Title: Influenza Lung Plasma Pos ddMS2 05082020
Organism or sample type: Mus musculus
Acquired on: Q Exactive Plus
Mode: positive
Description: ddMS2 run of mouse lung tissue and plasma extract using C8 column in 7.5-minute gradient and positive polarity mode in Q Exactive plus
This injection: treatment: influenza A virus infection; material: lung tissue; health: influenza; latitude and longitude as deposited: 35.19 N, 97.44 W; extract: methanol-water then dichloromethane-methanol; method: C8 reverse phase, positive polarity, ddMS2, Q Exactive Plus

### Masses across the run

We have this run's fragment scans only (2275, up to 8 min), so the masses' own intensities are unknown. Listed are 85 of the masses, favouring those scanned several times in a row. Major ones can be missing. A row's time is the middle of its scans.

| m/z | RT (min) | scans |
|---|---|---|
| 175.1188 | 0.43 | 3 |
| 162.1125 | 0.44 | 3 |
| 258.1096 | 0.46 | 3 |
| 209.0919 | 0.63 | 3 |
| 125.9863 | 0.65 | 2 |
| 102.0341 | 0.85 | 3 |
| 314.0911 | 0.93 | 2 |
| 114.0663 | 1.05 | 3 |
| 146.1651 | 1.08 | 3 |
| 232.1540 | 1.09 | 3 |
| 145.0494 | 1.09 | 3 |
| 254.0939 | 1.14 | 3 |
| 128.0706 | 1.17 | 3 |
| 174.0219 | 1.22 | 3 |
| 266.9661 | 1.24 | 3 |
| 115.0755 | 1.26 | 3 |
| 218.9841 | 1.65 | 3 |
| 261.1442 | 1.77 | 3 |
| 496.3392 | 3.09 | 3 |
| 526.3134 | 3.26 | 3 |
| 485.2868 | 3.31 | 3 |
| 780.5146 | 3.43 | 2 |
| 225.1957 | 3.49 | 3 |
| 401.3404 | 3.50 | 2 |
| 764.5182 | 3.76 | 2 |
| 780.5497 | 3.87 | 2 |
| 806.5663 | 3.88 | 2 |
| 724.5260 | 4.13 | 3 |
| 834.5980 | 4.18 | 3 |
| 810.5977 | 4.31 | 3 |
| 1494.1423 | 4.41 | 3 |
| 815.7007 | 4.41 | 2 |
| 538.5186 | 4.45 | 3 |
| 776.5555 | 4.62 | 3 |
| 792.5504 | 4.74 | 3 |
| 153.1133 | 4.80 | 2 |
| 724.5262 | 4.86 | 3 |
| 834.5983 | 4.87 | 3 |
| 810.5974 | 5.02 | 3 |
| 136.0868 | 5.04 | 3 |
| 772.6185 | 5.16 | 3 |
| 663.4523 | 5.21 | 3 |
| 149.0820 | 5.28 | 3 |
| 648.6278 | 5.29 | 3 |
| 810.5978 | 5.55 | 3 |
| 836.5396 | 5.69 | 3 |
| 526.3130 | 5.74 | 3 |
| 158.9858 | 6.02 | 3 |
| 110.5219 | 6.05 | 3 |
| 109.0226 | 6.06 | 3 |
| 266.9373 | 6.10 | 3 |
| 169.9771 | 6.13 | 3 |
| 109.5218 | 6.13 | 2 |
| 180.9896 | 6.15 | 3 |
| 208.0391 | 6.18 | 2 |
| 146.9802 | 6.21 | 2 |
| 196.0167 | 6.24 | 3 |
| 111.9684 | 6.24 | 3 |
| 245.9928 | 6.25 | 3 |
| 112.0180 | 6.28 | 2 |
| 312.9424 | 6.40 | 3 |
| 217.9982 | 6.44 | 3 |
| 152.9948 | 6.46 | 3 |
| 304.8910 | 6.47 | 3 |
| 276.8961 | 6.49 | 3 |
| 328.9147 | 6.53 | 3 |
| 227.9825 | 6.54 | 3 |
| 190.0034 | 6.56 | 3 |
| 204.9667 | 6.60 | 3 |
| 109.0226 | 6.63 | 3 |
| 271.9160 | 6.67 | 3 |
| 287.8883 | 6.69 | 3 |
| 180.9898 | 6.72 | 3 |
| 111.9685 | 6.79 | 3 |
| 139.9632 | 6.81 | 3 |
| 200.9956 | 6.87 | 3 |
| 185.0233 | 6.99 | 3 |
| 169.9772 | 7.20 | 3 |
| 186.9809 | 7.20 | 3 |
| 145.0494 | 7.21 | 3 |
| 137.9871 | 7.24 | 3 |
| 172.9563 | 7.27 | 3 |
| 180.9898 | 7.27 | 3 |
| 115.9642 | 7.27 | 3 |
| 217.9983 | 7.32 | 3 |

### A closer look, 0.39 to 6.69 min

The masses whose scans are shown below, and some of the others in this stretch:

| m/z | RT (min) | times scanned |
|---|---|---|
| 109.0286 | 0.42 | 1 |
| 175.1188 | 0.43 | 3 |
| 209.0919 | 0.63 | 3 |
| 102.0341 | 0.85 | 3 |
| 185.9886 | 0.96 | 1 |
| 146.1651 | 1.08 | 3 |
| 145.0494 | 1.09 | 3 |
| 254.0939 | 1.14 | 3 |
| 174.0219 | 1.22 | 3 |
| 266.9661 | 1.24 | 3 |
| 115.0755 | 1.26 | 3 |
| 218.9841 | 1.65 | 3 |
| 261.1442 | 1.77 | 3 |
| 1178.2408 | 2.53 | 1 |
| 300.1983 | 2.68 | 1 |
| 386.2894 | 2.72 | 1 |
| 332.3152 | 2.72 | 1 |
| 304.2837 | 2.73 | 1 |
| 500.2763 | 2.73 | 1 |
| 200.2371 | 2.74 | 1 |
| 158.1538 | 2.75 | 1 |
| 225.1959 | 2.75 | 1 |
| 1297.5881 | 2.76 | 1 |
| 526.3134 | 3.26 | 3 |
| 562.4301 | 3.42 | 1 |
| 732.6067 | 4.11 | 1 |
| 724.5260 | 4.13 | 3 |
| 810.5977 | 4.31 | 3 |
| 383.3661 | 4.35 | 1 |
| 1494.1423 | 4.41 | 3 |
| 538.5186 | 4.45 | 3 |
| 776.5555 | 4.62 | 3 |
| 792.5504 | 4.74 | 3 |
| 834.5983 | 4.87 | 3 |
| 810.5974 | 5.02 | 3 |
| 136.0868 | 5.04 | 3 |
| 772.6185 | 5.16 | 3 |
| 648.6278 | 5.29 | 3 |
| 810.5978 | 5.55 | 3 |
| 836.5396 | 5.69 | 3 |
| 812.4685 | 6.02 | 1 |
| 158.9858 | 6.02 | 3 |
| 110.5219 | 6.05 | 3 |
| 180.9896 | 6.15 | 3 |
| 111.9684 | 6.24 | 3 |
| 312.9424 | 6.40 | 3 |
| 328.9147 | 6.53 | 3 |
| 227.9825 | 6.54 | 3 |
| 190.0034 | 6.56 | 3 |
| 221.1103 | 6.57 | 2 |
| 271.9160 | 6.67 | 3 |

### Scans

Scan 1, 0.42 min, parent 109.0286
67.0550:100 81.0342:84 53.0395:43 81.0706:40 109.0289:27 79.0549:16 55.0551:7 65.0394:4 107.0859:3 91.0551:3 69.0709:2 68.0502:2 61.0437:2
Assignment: The ion is C6H5O2+.

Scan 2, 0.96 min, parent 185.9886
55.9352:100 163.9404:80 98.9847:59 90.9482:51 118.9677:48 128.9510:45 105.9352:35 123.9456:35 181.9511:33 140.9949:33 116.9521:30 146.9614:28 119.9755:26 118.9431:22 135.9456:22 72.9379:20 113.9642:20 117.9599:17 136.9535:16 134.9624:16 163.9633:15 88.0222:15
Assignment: Reads as inorganic or metal-containing ion. Confidence 0.80.

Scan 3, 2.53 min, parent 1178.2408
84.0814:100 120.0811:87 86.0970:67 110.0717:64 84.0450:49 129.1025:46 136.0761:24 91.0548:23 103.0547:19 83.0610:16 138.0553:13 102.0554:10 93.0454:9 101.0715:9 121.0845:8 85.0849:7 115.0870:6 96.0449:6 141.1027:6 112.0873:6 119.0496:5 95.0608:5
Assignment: Low-mass fragments fit 141.1027 C7H13N2O+, 138.0553 C7H8NO2+, 136.0761 C8H10NO+, 120.0811 C8H10N+, 115.0870 C5H11N2O+, 112.0873 C5H10N3+, 110.0717 C5H8N3+, 103.0547 C8H7+, 102.0554 C4H8NO2+, 101.0715 C4H9N2O+, 96.0449 C5H6NO+, 93.0454 C5H5N2+, 91.0548 C7H7+, 86.0970 C5H12N+, 84.0814 C5H10N+, 84.0450 C4H6NO+, 83.0610 C4H7N2+. Commonly read as 136.0761 (tyrosine immonium), 120.0811 (phenylalanine immonium), 110.0717 (histidine immonium), though other structures fit. Formula: undetermined. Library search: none.

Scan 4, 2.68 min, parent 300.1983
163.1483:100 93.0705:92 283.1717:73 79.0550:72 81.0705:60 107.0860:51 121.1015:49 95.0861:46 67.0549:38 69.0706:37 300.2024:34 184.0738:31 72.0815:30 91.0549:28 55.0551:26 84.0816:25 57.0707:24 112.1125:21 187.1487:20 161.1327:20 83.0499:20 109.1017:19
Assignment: Low-mass fragments fit 163.1483 C12H19+, 121.1015 C9H13+, 112.1125 C7H14N+, 109.1017 C8H13+, 107.0860 C8H11+, 95.0861 C7H11+, 93.0705 C7H9+, 91.0549 C7H7+, 84.0816 C5H10N+, 83.0499 C5H7O+, 81.0705 C6H9+, 79.0550 C6H7+, 72.0815 C4H10N+, 69.0706 C5H9+, 67.0549 C5H7+, 57.0707 C4H9+, 55.0551 C4H7+. Commonly read as 91.0549 (benzyl or tropylium), 84.0816 (lysine or pipecolate immonium), though other structures fit. Formula: undetermined. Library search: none.

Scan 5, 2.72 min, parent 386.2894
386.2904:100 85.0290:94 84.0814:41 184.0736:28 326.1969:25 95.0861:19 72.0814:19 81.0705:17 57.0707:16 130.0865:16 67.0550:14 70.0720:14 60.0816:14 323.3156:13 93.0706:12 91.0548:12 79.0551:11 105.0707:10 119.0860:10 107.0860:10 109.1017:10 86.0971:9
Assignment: CAR 14:1;O, C21H39NO5, [M+H]+; acylcarnitine by its class-specific fragments. The places of the oxygens and of any double bond are not determined.
Peaks:
  57.0707: C4H9+
  60.0816: C3H10N+
  67.0550: C5H7+
  72.0814: C4H10N+
  79.0551: C6H7+
  81.0705: C6H9+
  84.0814: C5H10N+
  85.0290: C4H5O2+
  86.0971: C5H12N+
  91.0548: C7H7+
  93.0706: C7H9+
  95.0861: C7H11+
  105.0707: C8H9+
  107.0860: C8H11+
  109.1017: C8H13+
  119.0860: C9H11+
  130.0865: C6H12NO2+
  386.2904: precursor

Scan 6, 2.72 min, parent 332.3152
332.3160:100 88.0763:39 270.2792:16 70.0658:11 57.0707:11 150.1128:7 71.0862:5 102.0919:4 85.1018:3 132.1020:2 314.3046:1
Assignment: Level 3: related to the [M+H]+ ion of Lauryldiethanolamine, CCCCCCCCCCCCN(CCO)CCO, with +C3H6O (+58.0419 Da). Formula C19H41NO3, [M+H]+. The scaffold is a hypothesis.
Peaks:
  57.0707: C4H9+
  70.0658: C4H8N+
  71.0862: C5H11+
  85.1018: C6H13+
  88.0763: C4H10NO+
  102.0919: C5H12NO+
  132.1020: C6H14NO2+
  270.2792: C17H36NO+
  332.3160: precursor

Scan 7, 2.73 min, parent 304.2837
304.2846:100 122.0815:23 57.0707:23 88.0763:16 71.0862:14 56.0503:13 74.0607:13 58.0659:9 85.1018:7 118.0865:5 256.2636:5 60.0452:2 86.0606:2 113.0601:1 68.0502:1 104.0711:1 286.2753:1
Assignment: The ion is C17H38NO3+. Confidence 0.97. Likely class: Organonitrogen compounds.
Peaks:
  56.0503: C3H6N+
  57.0707: C4H9+
  58.0659: C3H8N+
  60.0452: C2H6NO+
  68.0502: C4H6N+
  71.0862: C5H11+
  74.0607: C3H8NO+
  85.1018: C6H13+
  86.0606: C4H8NO+
  88.0763: C4H10NO+
  113.0601: C6H9O2+
  118.0865: C5H12NO2+
  122.0815: C4H12NO3+
  256.2636: C16H34NO+
  304.2846: precursor

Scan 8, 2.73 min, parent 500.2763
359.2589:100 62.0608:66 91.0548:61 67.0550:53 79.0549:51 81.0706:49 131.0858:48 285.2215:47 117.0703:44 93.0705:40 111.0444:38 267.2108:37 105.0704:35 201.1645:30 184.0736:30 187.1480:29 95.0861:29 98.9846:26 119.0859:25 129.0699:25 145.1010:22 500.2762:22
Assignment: The ion is C25H43NO7P+. Confidence 1.00. Likely class: Glycerophospholipids.
Peaks:
  62.0608: C2H8NO+
  67.0550: C5H7+
  79.0549: C6H7+
  81.0706: C6H9+
  91.0548: C7H7+
  93.0705: C7H9+
  95.0861: C7H11+
  98.9846: H4O4P+
  105.0704: C8H9+
  111.0444: C6H7O2+
  117.0703: C9H9+
  119.0859: C9H11+
  129.0699: C10H9+
  131.0858: C10H11+
  145.1010: C11H13+
  184.0736: C5H15NO4P+
  187.1480: C14H19+
  201.1645: C15H21+
  267.2108: C20H27+
  285.2215: C20H29O+
  359.2589: C23H35O3+
  500.2762: precursor

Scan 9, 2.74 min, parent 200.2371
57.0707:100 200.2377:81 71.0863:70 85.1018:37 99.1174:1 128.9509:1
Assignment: The ion is C13H30N+. Confidence 1.00. Likely class: Organonitrogen compounds.
Peaks:
  57.0707: C4H9+
  71.0863: C5H11+
  85.1018: C6H13+
  200.2377: precursor

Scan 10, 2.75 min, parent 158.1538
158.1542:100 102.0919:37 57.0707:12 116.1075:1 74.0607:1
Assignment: Ion C9H20NO+, likely [M+H]+ of C9H19NO; structure open. Confidence 0.98.
Peaks:
  57.0707: C4H9+
  102.0919: C5H12NO+
  158.1542: precursor

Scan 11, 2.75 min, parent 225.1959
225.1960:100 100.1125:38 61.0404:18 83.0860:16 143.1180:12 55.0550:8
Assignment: C13H24N2O, seen as [M+H]+. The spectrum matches Dicyclohexylurea, O=C(NC1CCCCC1)NC1CCCCC1 (MSI level 2). Class: Organic carbonic acids and derivatives.
Peaks:
  55.0550: C4H7+
  83.0860: C6H11+
  100.1125: C6H14N+
  143.1180: C7H15N2O+
  225.1960: precursor

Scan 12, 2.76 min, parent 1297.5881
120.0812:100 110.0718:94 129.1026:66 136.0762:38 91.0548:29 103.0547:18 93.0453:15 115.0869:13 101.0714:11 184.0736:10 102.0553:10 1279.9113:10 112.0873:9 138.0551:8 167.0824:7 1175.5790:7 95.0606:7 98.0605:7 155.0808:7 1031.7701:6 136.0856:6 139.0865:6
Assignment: Low-mass fragments fit 167.0824 C8H11N2O2+, 136.0762 C8H10NO+, 120.0812 C8H10N+, 115.0869 C5H11N2O+, 112.0873 C5H10N3+, 110.0718 C5H8N3+, 103.0547 C8H7+, 102.0553 C4H8NO2+, 101.0714 C4H9N2O+, 98.0605 C5H8NO+, 95.0606 C5H7N2+, 93.0453 C5H5N2+, 91.0548 C7H7+. Commonly read as 136.0762 (tyrosine immonium), 120.0812 (phenylalanine immonium), 110.0718 (histidine immonium), though other structures fit. Formula: undetermined. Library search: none.

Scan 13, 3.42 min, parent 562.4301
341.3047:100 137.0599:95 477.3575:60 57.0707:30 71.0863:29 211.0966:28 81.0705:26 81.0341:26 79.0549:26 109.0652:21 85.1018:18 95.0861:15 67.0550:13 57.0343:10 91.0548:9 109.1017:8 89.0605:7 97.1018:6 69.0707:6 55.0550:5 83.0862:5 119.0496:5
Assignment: Ion C30H60NO8+, likely [M+NH4]+ of C30H56O8; structure open. Confidence 0.93.
Peaks:
  55.0550: C4H7+
  57.0343: C3H5O+
  57.0707: C4H9+
  67.0550: C5H7+
  69.0707: C5H9+
  71.0863: C5H11+
  79.0549: C6H7+
  81.0341: C5H5O+
  81.0705: C6H9+
  83.0862: C6H11+
  85.1018: C6H13+
  91.0548: C7H7+
  95.0861: C7H11+
  97.1018: C7H13+
  109.0652: C7H9O+
  109.1017: C8H13+
  119.0496: C8H7O+
  137.0599: C8H9O2+
  211.0966: C11H15O4+
  477.3575: C29H49O5+

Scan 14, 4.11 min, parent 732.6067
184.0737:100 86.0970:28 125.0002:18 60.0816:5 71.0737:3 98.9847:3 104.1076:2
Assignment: Best ion formula, uncertain: C41H84N2O6P+. What was isolated is the M+1 isotope of that ion. Confidence 0.79.

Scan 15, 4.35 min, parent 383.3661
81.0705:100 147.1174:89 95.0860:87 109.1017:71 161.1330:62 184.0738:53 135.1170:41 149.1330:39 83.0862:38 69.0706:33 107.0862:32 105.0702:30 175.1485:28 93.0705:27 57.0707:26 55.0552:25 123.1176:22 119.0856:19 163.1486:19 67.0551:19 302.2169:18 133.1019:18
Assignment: Low-mass fragments fit 163.1486 C12H19+, 161.1330 C12H17+, 149.1330 C11H17+, 147.1174 C11H15+, 135.1170 C10H15+, 133.1019 C10H13+, 123.1176 C9H15+, 119.0856 C9H11+, 109.1017 C8H13+, 107.0862 C8H11+, 105.0702 C8H9+, 95.0860 C7H11+, 93.0705 C7H9+, 83.0862 C6H11+, 81.0705 C6H9+, 69.0706 C5H9+, 67.0551 C5H7+, 57.0707 C4H9+, 55.0552 C4H7+. Formula: undetermined. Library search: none.

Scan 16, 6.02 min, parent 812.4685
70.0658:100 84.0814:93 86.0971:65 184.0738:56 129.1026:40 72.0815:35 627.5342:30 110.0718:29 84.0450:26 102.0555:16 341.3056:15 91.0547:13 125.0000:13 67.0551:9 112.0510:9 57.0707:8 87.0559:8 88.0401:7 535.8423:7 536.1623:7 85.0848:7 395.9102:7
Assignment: Low-mass fragments fit 129.1026 C6H13N2O+, 112.0510 C4H6N3O+, 110.0718 C5H8N3+, 102.0555 C4H8NO2+, 91.0547 C7H7+, 88.0401 C3H6NO2+, 87.0559 C3H7N2O+, 86.0971 C5H12N+, 84.0814 C5H10N+, 84.0450 C4H6NO+, 72.0815 C4H10N+, 70.0658 C4H8N+, 67.0551 C5H7+, 57.0707 C4H9+. Commonly read as 110.0718 (histidine immonium), 84.0814 (lysine or pipecolate immonium), 84.0450 (glutamate or glutamine fragment), though other structures fit. Formula: undetermined. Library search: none.

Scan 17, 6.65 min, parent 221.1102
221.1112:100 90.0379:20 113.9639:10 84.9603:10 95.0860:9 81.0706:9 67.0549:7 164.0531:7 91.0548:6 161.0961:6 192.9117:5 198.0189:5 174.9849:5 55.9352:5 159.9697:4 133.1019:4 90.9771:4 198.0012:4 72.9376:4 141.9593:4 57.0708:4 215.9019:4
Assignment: C12H16N2S, seen as [M+H]+; assigned to Xylazine, Cc1cccc(C)c1NC1=NCCCS1. Confidence 0.92. Likely class: Benzene and substituted derivatives.
Peaks:
  57.0708: C4H9+
  67.0549: C5H7+
  81.0706: C6H9+
  90.0379: C3H8NS+
  91.0548: C7H7+
  95.0860: C7H11+
  133.1019: C10H13+
  164.0531: C9H10NS+
  221.1112: precursor
Structure candidates for C12H16N2S [M+H]+, most likely first:
  Xylazine, Cc1cccc(C)c1NC1=NCCCS1 0.92
  something else 0.08

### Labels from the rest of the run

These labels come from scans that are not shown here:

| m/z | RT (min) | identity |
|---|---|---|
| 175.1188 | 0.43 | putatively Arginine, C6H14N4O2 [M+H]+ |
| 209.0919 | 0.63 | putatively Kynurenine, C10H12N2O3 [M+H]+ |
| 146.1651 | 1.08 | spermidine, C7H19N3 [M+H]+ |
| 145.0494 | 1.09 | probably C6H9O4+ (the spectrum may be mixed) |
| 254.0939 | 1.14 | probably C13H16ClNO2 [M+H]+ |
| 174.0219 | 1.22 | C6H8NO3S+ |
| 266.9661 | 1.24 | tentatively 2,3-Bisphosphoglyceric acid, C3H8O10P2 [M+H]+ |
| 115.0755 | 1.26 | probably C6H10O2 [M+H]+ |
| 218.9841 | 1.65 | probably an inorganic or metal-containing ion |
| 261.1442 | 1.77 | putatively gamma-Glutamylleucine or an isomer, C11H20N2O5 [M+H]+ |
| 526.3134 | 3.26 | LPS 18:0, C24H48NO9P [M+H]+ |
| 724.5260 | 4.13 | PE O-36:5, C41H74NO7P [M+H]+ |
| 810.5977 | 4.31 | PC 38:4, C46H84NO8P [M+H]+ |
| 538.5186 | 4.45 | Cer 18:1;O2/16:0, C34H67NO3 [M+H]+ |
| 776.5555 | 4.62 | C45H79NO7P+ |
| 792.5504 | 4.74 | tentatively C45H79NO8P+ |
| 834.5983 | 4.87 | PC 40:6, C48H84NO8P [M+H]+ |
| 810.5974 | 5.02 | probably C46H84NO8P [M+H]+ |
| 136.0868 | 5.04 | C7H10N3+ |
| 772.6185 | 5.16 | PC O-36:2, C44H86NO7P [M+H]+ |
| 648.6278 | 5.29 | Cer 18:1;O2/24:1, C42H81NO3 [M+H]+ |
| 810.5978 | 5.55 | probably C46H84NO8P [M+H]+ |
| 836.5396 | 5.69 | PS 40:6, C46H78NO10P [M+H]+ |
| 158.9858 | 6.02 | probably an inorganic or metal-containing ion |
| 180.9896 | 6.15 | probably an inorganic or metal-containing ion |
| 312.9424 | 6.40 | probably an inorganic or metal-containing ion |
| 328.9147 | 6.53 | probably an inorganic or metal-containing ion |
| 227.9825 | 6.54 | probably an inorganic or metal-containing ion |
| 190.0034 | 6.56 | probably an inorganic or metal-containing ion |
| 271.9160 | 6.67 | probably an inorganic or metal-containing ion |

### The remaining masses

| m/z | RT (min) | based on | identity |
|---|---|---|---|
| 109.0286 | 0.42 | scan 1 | probably C6H5O2+ |
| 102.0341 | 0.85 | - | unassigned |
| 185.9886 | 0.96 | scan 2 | probably an inorganic or metal-containing ion |
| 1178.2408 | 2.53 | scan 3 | unassigned |
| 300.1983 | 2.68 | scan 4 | unassigned |
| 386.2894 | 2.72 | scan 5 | CAR 14:1;O, C21H39NO5 [M+H]+ |
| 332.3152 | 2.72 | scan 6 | probably C19H41NO3 [M+H]+ |
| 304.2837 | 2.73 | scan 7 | C17H38NO3+ |
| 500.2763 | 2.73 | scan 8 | C25H43NO7P+ |
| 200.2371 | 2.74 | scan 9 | C13H30N+ |
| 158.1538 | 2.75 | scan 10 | probably C9H19NO [M+H]+ |
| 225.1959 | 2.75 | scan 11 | putatively Dicyclohexylurea, C13H24N2O [M+H]+, usually a lab contaminant |
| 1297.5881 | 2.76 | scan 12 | unassigned |
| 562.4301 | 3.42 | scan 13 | probably C30H56O8 [M+NH4]+ |
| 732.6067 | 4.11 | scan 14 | perhaps an isotope peak of C41H84N2O6P+ |
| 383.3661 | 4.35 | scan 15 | unassigned |
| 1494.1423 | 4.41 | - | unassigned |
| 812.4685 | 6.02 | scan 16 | unassigned |
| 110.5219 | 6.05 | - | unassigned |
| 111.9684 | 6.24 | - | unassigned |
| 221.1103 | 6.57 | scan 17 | Xylazine, C12H16N2S [M+H]+ |